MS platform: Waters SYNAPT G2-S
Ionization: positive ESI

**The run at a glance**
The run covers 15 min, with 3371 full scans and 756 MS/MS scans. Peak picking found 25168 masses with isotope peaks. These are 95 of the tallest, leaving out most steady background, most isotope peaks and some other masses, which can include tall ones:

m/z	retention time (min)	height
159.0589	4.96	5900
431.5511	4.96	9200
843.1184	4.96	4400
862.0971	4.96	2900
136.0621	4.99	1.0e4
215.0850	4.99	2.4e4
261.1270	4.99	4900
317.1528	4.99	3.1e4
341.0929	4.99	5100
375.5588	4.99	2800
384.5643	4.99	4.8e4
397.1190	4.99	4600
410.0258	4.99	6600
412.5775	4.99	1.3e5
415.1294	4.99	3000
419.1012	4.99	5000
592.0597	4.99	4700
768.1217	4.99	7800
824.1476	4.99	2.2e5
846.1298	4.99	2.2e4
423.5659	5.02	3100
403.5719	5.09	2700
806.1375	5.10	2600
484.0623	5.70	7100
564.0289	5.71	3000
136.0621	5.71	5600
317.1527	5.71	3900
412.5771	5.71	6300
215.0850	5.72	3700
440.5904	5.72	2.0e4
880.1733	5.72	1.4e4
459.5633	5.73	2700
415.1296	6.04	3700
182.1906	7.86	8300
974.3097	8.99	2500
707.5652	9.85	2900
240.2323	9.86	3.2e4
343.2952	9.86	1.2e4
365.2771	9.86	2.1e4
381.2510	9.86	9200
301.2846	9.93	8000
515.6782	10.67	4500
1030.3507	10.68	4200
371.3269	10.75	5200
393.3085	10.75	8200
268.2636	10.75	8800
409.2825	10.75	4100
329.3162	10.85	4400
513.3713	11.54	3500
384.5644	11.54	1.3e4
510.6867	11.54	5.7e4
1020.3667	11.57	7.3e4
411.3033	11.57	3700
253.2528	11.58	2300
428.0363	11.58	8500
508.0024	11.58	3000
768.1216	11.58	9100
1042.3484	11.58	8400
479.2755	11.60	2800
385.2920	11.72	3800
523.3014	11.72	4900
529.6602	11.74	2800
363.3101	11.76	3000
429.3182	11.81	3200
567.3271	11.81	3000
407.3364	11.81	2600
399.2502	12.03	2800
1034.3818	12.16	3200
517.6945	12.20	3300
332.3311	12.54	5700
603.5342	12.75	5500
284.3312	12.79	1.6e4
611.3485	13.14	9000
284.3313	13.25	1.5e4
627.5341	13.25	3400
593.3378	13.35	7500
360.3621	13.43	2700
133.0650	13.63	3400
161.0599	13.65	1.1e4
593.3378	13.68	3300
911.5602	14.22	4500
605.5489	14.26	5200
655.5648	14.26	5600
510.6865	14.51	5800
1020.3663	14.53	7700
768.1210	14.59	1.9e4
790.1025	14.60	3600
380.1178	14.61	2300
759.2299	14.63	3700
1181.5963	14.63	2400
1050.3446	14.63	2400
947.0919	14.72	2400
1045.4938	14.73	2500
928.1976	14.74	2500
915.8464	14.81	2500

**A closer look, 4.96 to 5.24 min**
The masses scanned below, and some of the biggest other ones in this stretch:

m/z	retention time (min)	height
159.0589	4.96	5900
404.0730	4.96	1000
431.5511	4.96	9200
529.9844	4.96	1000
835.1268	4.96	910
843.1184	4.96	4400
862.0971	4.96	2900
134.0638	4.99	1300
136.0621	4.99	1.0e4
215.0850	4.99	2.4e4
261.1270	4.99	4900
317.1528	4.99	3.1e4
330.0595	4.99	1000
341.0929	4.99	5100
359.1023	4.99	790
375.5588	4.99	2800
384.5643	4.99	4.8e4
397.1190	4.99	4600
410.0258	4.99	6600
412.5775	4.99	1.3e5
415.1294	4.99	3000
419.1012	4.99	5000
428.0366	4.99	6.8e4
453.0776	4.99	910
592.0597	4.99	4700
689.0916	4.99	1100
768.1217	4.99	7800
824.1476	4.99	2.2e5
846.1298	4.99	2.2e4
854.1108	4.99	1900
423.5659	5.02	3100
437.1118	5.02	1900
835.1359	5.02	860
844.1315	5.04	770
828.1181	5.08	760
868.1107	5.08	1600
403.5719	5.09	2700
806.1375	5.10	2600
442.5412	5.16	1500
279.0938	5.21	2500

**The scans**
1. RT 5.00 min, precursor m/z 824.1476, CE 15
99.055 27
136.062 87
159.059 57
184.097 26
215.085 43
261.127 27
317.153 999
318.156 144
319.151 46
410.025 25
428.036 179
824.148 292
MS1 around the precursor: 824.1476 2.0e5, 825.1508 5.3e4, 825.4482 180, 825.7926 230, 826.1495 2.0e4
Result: Propionyl-CoA, C24H40N7O17P3S, [M+H]+, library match (level 2). SMILES CCC(=O)SCCNC(=O)CCNC(=O)C(O)C(C)(C)COP(=O)(O)OP(=O)(O)OCC1OC(n2cnc3c(N)ncnc32)C(O)C1OP(=O)(O)O

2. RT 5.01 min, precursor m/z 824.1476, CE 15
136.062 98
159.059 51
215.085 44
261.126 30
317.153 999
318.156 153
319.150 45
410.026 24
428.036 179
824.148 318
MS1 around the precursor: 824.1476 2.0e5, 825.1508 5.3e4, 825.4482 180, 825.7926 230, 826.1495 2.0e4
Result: Level 2: Propionyl-CoA | C24H40N7O17P3S | [M+H]+ | CCC(=O)SCCNC(=O)CCNC(=O)C(O)C(C)(C)COP(=O)(O)OP(=O)(O)OCC1OC(n2cnc3c(N)ncnc32)C(O)C1OP(=O)(O)O

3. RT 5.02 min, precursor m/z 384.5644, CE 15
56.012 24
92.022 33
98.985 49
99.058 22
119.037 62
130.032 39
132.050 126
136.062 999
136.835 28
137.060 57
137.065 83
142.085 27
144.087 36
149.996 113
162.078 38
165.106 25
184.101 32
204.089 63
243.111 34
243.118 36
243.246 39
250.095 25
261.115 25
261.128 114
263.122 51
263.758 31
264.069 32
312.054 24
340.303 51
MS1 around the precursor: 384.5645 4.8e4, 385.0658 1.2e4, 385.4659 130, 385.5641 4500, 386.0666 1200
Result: Reads as multiply charged ion. Another ion of the same compound would help confirm this.

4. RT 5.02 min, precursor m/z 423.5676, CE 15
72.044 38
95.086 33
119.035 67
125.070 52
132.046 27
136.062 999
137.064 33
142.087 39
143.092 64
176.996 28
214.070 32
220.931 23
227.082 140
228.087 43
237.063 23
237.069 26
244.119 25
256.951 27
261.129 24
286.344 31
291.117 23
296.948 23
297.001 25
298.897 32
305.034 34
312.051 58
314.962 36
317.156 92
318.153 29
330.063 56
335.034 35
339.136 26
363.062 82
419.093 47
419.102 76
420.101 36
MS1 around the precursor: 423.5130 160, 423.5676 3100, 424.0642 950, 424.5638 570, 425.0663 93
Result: Reads as multiply charged ion. Another ion of the same compound would help confirm this.

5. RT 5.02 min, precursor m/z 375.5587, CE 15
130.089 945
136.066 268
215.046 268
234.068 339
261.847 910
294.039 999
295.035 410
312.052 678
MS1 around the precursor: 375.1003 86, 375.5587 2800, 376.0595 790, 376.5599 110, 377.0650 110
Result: Reads as multiply charged ion. Another ion of the same compound would help confirm this.

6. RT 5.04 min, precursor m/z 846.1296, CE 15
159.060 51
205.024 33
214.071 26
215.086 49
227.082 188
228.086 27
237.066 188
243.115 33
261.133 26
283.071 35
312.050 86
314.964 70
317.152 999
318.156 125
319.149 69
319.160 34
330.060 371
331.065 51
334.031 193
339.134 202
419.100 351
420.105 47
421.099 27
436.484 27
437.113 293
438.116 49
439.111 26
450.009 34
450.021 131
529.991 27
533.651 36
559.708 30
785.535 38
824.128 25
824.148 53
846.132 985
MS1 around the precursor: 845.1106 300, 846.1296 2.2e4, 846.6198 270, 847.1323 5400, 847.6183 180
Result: Appears at about the same time as scan 1, and the two masses fit one molecule, C24H40N7O17P3S, as [M+H]+ there and [M+Na]+ here. [M+Na]+ of C24H40N7O17P3S: Propionyl-CoA, CCC(=O)SCCNC(=O)CCNC(=O)C(O)C(C)(C)COP(=O)(O)OP(=O)(O)OCC1OC(n2cnc3c(N)ncnc32)C(O)C1OP(=O)(O)O, or an isomer much like it. Class: Fatty Acyls.
Structure candidates for C24H40N7O17P3S [M+Na]+, most likely first: Propionyl-CoA, CCC(=O)SCCNC(=O)CCNC(=O)C(O)C(C)(C)COP(=O)(O)OP(=O)(O)OCC1OC(n2cnc3c(N)ncnc32)C(O)C1OP(=O)(O)O: 0.29; CC(=O)CSCCNC(=O)CCNC(=O)C(O)C(C)(C)COP(=O)(O)OP(=O)(O)OCC1OC(n2cnc3c(N)ncnc32)C(O)C1OP(=O)(O)O: 0.18; CSC(=O)CCCNC(=O)CCNC(=O)C(O)C(C)(C)COP(=O)(O)OP(=O)(O)OCC1OC(n2cnc3c(N)ncnc32)C(O)C1OP(=O)(O)O: 0.04; other: 0.49

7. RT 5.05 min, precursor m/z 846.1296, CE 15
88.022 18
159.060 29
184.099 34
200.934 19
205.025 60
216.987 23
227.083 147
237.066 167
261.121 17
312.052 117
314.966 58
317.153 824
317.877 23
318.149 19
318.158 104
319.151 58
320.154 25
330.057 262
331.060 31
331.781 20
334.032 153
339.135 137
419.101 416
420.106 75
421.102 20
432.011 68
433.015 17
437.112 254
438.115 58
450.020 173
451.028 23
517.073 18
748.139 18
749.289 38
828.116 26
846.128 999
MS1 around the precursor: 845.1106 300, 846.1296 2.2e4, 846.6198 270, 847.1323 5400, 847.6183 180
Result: Comes out with scan 1, and the two masses fit one molecule, C24H40N7O17P3S, as [M+H]+ there and [M+Na]+ here. [M+Na]+ of C24H40N7O17P3S: Propionyl-CoA, CCC(=O)SCCNC(=O)CCNC(=O)C(O)C(C)(C)COP(=O)(O)OP(=O)(O)OCC1OC(n2cnc3c(N)ncnc32)C(O)C1OP(=O)(O)O, or an isomer much like it. Class: Fatty Acyls.
Structure candidates for C24H40N7O17P3S [M+Na]+, most likely first: Propionyl-CoA, CCC(=O)SCCNC(=O)CCNC(=O)C(O)C(C)(C)COP(=O)(O)OP(=O)(O)OCC1OC(n2cnc3c(N)ncnc32)C(O)C1OP(=O)(O)O: 0.29; CC(=O)CSCCNC(=O)CCNC(=O)C(O)C(C)(C)COP(=O)(O)OP(=O)(O)OCC1OC(n2cnc3c(N)ncnc32)C(O)C1OP(=O)(O)O: 0.18; CSC(=O)CCCNC(=O)CCNC(=O)C(O)C(C)(C)COP(=O)(O)OP(=O)(O)OCC1OC(n2cnc3c(N)ncnc32)C(O)C1OP(=O)(O)O: 0.04; other: 0.49

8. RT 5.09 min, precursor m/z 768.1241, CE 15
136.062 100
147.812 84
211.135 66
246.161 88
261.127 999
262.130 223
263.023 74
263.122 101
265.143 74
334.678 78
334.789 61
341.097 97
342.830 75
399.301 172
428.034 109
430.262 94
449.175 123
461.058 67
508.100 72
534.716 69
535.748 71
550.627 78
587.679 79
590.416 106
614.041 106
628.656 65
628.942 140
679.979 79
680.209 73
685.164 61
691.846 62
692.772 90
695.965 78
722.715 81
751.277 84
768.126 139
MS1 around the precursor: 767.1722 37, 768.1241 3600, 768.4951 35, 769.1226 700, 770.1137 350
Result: Tentatively Coenzyme a, CC(C)(COP(=O)(O)OP(=O)(O)OCC1OC(n2cnc3c(N)ncnc32)C(O)C1OP(=O)(O)O)C(O)C(=O)NCCC(=O)NCCS (C21H36N7O16P3S, [M+H]+).
Structure candidates for C21H36N7O16P3S [M+H]+, most likely first: Coenzyme a, CC(C)(COP(=O)(O)OP(=O)(O)OCC1OC(n2cnc3c(N)ncnc32)C(O)C1OP(=O)(O)O)C(O)C(=O)NCCC(=O)NCCS: 0.57; CC(C)(COP(=O)(O)OP(=O)(O)OCC1OC(n2cnc3c(N)ncnc32)C(OP(=O)(O)O)C1O)C(O)C(=O)NCCC(=O)NCCS: 0.19; CC(C)(CC(O)C(=O)NCCC(=O)NCCS)OP(=O)(O)OP(=O)(O)OCC1OC(n2cnc3c(N)ncnc32)C(O)C1OP(=O)(O)O: 0.08; other: 0.16

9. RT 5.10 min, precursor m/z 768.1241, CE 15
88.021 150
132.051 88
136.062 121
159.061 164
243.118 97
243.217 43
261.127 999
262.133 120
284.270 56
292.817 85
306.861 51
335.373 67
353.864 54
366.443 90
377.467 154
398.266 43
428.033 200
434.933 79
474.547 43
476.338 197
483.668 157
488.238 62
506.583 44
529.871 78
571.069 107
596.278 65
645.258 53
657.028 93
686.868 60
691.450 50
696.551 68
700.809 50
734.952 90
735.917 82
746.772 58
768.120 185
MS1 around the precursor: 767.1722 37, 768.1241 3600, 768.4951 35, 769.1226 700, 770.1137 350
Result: [M+H]+ of C21H36N7O16P3S: Coenzyme a, CC(C)(COP(=O)(O)OP(=O)(O)OCC1OC(n2cnc3c(N)ncnc32)C(O)C1OP(=O)(O)O)C(O)C(=O)NCCC(=O)NCCS, or an isomer much like it. Class: Purine nucleotides.
Structure candidates for C21H36N7O16P3S [M+H]+, most likely first: Coenzyme a, CC(C)(COP(=O)(O)OP(=O)(O)OCC1OC(n2cnc3c(N)ncnc32)C(O)C1OP(=O)(O)O)C(O)C(=O)NCCC(=O)NCCS: 0.34; CC(C)(COP(=O)(O)OP(=O)(O)OCC1OC(n2cnc3c(N)ncnc32)C(OP(=O)(O)O)C1O)C(O)C(=O)NCCC(=O)NCCS: 0.23; CC(C)(CC(O)C(=O)NCCC(=O)NCCS)OP(=O)(O)OP(=O)(O)OCC1OC(n2cnc3c(N)ncnc32)C(O)C1OP(=O)(O)O: 0.13; CC(C)(COP(=O)(OCC1OC(n2cnc3c(N)ncnc32)C(O)C1OP(=O)(O)O)OP(=O)(O)O)C(O)C(=O)NCCC(=O)NCCS: 0.05; other: 0.25

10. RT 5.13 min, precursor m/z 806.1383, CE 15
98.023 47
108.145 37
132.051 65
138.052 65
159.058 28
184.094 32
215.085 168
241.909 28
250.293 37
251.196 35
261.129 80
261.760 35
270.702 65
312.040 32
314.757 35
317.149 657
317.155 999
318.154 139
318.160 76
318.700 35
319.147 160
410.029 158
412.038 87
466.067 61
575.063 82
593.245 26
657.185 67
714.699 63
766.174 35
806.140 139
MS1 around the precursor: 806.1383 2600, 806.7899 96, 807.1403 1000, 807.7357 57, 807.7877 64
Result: [M+H-H2O]+ of C24H40N7O17P3S: Propionyl-CoA, CCC(=O)SCCNC(=O)CCNC(=O)C(O)C(C)(C)COP(=O)(O)OP(=O)(O)OCC1OC(n2cnc3c(N)ncnc32)C(O)C1OP(=O)(O)O, or an isomer much like it. Class: Fatty Acyls.
Structure candidates, most likely first: Propionyl-CoA, CCC(=O)SCCNC(=O)CCNC(=O)C(O)C(C)(C)COP(=O)(O)OP(=O)(O)OCC1OC(n2cnc3c(N)ncnc32)C(O)C1OP(=O)(O)O as [M+H-H2O]+: 0.34; CC#CSCCNC(=O)CCNC(=O)C(O)C(C)(C)COP(=O)(O)OP(=O)(O)OCC1OC(n2cnc3c(N)ncnc32)C(O)C1OP(=O)(O)O as [M+H]+: 0.05; CC(=O)CSCCNC(=O)CCNC(=O)C(O)C(C)(C)COP(=O)(O)OP(=O)(O)OCC1OC(n2cnc3c(N)ncnc32)C(O)C1OP(=O)(O)O as [M+H-H2O]+: 0.04; C#CCSCCNC(=O)CCNC(=O)C(O)C(C)(C)COP(=O)(O)OP(=O)(O)OCC1OC(n2cnc3c(N)ncnc32)C(O)C1OP(=O)(O)O as [M+H]+: 0.03; other: 0.54

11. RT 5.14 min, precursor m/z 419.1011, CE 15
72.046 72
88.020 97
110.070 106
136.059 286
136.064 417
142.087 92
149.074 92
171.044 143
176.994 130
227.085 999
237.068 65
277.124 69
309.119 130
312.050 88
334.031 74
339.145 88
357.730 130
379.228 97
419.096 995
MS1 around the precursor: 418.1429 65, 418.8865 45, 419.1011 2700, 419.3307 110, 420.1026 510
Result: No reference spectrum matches. No confident formula.

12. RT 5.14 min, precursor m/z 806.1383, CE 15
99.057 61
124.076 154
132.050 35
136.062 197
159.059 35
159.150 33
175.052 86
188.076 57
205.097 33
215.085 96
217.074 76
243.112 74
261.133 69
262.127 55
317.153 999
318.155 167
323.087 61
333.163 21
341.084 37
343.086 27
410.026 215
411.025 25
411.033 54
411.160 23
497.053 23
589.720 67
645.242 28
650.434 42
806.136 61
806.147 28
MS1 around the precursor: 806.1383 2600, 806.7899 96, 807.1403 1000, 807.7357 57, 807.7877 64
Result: [M+H-H2O]+ of C24H40N7O17P3S: Propionyl-CoA, CCC(=O)SCCNC(=O)CCNC(=O)C(O)C(C)(C)COP(=O)(O)OP(=O)(O)OCC1OC(n2cnc3c(N)ncnc32)C(O)C1OP(=O)(O)O, or an isomer much like it.
Structure candidates, most likely first: Propionyl-CoA, CCC(=O)SCCNC(=O)CCNC(=O)C(O)C(C)(C)COP(=O)(O)OP(=O)(O)OCC1OC(n2cnc3c(N)ncnc32)C(O)C1OP(=O)(O)O as [M+H-H2O]+: 0.25; CC#CSCCNC(=O)CCNC(=O)C(O)C(C)(C)COP(=O)(O)OP(=O)(O)OCC1OC(n2cnc3c(N)ncnc32)C(O)C1OP(=O)(O)O as [M+H]+: 0.05; CC(=O)CSCCNC(=O)CCNC(=O)C(O)C(C)(C)COP(=O)(O)OP(=O)(O)OCC1OC(n2cnc3c(N)ncnc32)C(O)C1OP(=O)(O)O as [M+H-H2O]+: 0.03; other: 0.67

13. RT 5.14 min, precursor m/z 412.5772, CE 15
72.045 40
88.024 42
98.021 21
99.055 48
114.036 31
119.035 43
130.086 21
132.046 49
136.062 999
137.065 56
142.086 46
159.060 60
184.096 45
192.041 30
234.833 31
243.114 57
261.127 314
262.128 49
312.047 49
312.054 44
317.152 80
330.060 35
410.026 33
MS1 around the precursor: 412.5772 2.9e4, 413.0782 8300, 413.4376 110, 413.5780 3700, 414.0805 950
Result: Reads as multiply charged ion. Another ion of the same compound would help confirm this.

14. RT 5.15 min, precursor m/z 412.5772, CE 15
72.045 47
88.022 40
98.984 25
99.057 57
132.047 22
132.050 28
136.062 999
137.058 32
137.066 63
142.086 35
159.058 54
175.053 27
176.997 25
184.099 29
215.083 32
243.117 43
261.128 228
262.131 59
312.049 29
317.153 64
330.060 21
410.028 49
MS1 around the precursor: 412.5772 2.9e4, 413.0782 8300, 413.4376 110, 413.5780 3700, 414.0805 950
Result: Reads as multiply charged ion. Another ion of the same compound would help confirm this.

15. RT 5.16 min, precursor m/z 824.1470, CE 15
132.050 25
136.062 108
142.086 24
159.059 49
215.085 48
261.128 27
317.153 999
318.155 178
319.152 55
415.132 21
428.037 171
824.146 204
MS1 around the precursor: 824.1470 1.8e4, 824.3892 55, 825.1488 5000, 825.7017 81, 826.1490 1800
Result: C24H40N7O17P3S, seen as [M+H]+. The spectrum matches Propionyl-CoA, CCC(=O)SCCNC(=O)CCNC(=O)C(O)C(C)(C)COP(=O)(O)OP(=O)(O)OCC1OC(n2cnc3c(N)ncnc32)C(O)C1OP(=O)(O)O (MSI level 2).

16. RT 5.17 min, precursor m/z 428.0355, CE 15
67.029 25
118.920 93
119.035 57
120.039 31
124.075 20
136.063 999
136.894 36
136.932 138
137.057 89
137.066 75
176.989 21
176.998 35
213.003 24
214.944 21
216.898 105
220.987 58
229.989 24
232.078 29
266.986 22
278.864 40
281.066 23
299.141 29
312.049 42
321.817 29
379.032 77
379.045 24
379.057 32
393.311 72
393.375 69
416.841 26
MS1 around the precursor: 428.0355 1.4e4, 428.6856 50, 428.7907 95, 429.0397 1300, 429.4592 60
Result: Appears at about the same time as scan 1, whose fragments include this mass, so it may be a piece broken off in the ion source. Without that clue: Ion formula C10H16N5O10P2+; adduct and structure open.

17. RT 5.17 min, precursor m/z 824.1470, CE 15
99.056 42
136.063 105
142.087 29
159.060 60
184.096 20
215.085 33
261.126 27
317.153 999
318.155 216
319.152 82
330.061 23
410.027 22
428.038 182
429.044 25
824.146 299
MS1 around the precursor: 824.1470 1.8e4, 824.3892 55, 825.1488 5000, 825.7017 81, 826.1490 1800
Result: C24H40N7O17P3S, [M+H]+: Propionyl-CoA or an isomer (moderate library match). CCC(=O)SCCNC(=O)CCNC(=O)C(O)C(C)(C)COP(=O)(O)OP(=O)(O)OCC1OC(n2cnc3c(N)ncnc32)C(O)C1OP(=O)(O)O. Belongs to Lipids and lipid-like molecules / Fatty Acyls.

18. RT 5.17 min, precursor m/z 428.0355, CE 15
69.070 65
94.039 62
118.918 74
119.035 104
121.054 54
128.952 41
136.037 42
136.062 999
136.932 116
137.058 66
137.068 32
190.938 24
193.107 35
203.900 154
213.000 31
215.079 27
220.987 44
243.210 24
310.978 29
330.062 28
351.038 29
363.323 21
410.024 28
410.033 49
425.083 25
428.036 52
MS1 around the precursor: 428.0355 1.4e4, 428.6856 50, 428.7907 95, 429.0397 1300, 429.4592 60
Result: Elutes with scan 1, which has this ion among its fragments, so it may be a piece broken off in the ion source. Without that clue: [M+H]+ of C10H15N5O10P2; probably Adenosine 3',5'-diphosphate, Nc1ncnc2c1ncn2C1OC(COP(=O)(O)O)C(OP(=O)(O)O)C1O or a near isomer.
Structure candidates for C10H15N5O10P2 [M+H]+, most likely first: Adenosine 3',5'-diphosphate, Nc1ncnc2c1ncn2C1OC(COP(=O)(O)O)C(OP(=O)(O)O)C1O: 0.44; adenosine-2'-5'-diphosphate, Nc1ncnc2c1ncn2C1OC(COP(=O)(O)O)C(O)C1OP(=O)(O)O: 0.06; Adenosine 5'-diphosphate, Nc1ncnc2c1ncn2C1OC(COP(=O)(O)OP(=O)(O)O)C(O)C1O: 0.06; Nc1ncnc2c1ncn2C1OC(COP(=O)(O)O)C(O)(P(=O)(O)O)C1O: 0.05; Nc1ncnc2c1ncn2C1(P(=O)(O)OP(=O)(O)O)OC(CO)C(O)C1O: 0.05; other: 0.34

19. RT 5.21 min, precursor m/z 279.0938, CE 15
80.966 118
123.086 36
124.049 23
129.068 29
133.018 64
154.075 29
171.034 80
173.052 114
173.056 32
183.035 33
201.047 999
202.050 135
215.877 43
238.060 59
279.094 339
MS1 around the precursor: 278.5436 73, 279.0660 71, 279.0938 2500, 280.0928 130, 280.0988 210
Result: Likely Triphenylphosphine oxide, O=P(c1ccccc1)(c1ccccc1)c1ccccc1 (C18H15OP, [M+H]+). Class: Benzene and substituted derivatives.
Structure candidates for C18H15OP [M+H]+, most likely first: Triphenylphosphine oxide, O=P(c1ccccc1)(c1ccccc1)c1ccccc1: 0.70; other: 0.30

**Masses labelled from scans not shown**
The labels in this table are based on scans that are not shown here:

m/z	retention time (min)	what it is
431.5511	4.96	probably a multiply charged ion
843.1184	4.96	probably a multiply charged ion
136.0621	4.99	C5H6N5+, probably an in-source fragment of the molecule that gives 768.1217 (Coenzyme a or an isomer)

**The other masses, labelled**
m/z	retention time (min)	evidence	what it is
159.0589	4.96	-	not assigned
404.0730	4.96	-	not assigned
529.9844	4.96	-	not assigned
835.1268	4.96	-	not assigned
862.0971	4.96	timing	probably [M+K]+ of the molecule that gives 824.1476 (putatively Propionyl-CoA)
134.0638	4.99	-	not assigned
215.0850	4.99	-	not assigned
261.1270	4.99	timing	probably an in-source fragment of the molecule that gives 768.1217 (Coenzyme a or an isomer)
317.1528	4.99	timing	probably an in-source fragment of the molecule that gives 824.1476 (putatively Propionyl-CoA)
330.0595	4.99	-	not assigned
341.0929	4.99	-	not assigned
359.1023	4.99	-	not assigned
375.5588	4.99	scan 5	probably a multiply charged ion
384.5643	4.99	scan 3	probably a multiply charged ion
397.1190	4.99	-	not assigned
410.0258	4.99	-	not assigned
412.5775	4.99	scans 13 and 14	probably a multiply charged ion
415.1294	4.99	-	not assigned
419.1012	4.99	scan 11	not assigned
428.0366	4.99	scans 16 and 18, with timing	likely Adenosine 3',5'-diphosphate or an isomer, C10H15N5O10P2 [M+H]+, though it may just be an in-source fragment of the molecule that gives 824.1476 (putatively Propionyl-CoA)
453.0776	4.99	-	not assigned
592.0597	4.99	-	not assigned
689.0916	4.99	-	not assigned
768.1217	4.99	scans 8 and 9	Coenzyme a or an isomer, C21H36N7O16P3S [M+H]+
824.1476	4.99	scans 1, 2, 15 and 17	putatively Propionyl-CoA, C24H40N7O17P3S [M+H]+
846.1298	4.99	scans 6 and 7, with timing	probably [M+Na]+ of the molecule that gives 824.1476 (putatively Propionyl-CoA)
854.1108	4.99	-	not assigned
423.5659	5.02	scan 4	probably a multiply charged ion
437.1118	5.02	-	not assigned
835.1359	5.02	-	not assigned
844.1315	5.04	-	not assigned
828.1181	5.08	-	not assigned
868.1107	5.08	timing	probably [M+2Na-H]+ of the molecule that gives 806.1375 (Propionyl-CoA or an isomer)
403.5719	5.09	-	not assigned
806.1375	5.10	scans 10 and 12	Propionyl-CoA or an isomer, C24H40N7O17P3S [M+H-H2O]+
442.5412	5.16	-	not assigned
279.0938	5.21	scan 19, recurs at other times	likely Triphenylphosphine oxide, C18H15OP [M+H]+, usually a lab contaminant (perhaps background, or a peak's tail)

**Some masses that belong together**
- At 4.99 min, 4 masses probably come from one molecule, putatively Propionyl-CoA (C24H40N7O17P3S): 824.1476 [M+H]+, 846.1298 [M+Na]+, 862.0971 [M+K]+ and 317.1528 fragment.
- At 4.99 min, 3 masses probably come from one molecule, Coenzyme a or an isomer (C21H36N7O16P3S): 768.1217 [M+H]+, 136.0621 fragment and 261.1270 fragment.
- At 5.10 min, 2 masses probably come from one molecule, Propionyl-CoA or an isomer (C24H40N7O17P3S): 806.1375 [M+H-H2O]+ and 868.1107 [M+2Na-H]+.